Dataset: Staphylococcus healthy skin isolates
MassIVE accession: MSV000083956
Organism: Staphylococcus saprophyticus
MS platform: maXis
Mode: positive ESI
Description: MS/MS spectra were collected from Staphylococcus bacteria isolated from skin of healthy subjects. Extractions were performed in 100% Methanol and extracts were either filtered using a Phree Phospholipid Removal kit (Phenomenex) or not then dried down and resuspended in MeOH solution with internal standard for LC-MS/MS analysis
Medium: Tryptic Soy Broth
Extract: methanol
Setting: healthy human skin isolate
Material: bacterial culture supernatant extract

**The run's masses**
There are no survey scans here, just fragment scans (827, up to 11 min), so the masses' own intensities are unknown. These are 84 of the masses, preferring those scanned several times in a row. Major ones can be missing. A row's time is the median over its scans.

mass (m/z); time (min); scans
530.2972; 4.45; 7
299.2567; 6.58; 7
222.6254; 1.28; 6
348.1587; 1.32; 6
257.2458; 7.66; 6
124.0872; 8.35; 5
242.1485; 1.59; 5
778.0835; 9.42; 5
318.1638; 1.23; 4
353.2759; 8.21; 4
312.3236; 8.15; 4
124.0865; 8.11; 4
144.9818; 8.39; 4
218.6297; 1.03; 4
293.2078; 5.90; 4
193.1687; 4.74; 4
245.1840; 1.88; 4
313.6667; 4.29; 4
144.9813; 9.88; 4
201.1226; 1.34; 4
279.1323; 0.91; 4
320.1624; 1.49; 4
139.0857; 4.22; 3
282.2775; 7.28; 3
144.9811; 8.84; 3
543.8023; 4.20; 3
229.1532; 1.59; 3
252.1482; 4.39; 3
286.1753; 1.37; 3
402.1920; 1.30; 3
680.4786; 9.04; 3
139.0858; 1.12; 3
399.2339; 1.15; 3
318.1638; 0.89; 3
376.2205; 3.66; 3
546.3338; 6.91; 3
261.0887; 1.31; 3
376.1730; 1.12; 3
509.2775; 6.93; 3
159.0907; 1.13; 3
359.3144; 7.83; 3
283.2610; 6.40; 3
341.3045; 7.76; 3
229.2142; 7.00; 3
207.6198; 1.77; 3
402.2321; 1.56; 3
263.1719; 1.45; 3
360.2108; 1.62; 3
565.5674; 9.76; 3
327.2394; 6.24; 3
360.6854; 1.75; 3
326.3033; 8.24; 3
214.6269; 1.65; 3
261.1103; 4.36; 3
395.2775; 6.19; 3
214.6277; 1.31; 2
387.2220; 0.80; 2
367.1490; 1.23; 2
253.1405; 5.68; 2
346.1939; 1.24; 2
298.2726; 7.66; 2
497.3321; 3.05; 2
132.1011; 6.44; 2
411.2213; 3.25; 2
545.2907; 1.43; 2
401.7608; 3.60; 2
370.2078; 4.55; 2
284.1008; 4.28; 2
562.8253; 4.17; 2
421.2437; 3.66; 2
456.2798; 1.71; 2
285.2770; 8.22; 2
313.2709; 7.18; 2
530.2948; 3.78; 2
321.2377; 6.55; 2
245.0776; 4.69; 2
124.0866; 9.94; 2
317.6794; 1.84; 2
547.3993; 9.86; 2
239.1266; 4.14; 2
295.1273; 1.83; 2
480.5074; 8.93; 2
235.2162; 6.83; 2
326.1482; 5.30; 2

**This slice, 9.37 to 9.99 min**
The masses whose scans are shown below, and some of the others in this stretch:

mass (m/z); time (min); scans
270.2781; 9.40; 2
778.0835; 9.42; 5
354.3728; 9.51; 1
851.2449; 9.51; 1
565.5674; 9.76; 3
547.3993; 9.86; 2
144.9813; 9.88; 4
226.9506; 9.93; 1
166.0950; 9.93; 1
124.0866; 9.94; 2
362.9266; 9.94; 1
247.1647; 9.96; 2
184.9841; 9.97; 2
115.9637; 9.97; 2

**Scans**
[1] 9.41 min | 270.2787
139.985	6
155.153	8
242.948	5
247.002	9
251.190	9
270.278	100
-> Ion formula probably C17H36NO+. A better scan would help confirm this.

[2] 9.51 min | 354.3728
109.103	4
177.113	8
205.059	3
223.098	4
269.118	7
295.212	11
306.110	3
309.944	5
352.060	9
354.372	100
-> Ion formula probably C23H48NO+. A better scan would help confirm this.

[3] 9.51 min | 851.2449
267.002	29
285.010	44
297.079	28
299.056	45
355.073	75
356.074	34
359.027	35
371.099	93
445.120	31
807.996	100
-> Likely siloxane background ion. A better scan would help confirm this. Estimated probability 0.92.

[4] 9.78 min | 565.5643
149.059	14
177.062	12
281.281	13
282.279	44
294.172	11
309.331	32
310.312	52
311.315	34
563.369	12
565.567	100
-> Ion formula C36H73N2O2+; adduct and structure open. A better scan would help confirm this.

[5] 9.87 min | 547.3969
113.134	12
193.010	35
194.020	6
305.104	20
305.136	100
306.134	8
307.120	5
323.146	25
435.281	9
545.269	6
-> [M+H]+ of C33H54O6; a weak lead is Tris(2-ethylhexyl)trimellitate, CCCCC(CC)COC(=O)c1ccc(C(=O)OCC(CC)CCCC)c(C(=O)OCC(CC)CCCC)c1 or something close to it. A better scan would help confirm this. Estimated probability 0.54.
Fragment ions:
  113.134 C8H17+
  305.136 C17H21O5+
  307.120 C16H19O6+
  323.146 C17H23O6+
Chance of each structure for C33H54O6 [M+H]+:
  Tris(2-ethylhexyl)trimellitate, CCCCC(CC)COC(=O)c1ccc(C(=O)OCC(CC)CCCC)c(C(=O)OCC(CC)CCCC)c1, p=0.19
  trioctyl benzene-1,2,4-tricarboxylate, CCCCCCCCOC(=O)c1ccc(C(=O)OCCCCCCCC)c(C(=O)OCCCCCCCC)c1, p=0.13
  CCCCCC(C)COC(=O)c1ccc(C(=O)OCCC(C)CCCC)c(C(=O)OCCCCC(C)CC)c1, p=0.04
  tris(2-methylheptyl) benzene-1,2,4-tricarboxylate, CCCCCC(C)COC(=O)c1ccc(C(=O)OCC(C)CCCCC)c(C(=O)OCC(C)CCCCC)c1, p=0.04
  something else, p=0.60

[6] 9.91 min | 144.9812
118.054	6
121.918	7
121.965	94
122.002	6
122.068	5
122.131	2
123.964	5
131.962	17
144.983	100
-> Likely inorganic or metal-containing ion. Estimated probability 0.80.

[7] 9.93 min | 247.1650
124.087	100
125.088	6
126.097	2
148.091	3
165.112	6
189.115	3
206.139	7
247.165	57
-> Ion formula probably C12H19N6+. Estimated probability 0.74.
Fragment ions:
  124.087 C6H10N3+ loss of C6H9N3
  165.112 C8H13N4+ loss of C4H6N2
  206.139 C10H16N5+ loss of C2H3N
  247.165 precursor

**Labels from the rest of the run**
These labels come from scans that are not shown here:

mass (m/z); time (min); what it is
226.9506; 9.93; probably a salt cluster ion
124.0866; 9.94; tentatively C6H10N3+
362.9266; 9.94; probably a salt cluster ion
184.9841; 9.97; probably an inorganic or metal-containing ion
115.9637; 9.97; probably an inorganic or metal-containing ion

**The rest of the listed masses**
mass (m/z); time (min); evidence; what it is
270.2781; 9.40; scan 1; tentatively C17H36NO+
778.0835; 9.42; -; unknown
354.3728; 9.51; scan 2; tentatively C23H48NO+
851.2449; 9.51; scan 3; probably a siloxane background ion
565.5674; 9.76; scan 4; probably C36H73N2O2+
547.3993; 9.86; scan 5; tentatively Tris(2-ethylhexyl)trimellitate or an isomer, C33H54O6 [M+H]+, usually a lab contaminant
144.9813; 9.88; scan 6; probably an inorganic or metal-containing ion
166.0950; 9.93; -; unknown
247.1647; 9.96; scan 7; tentatively C12H19N6+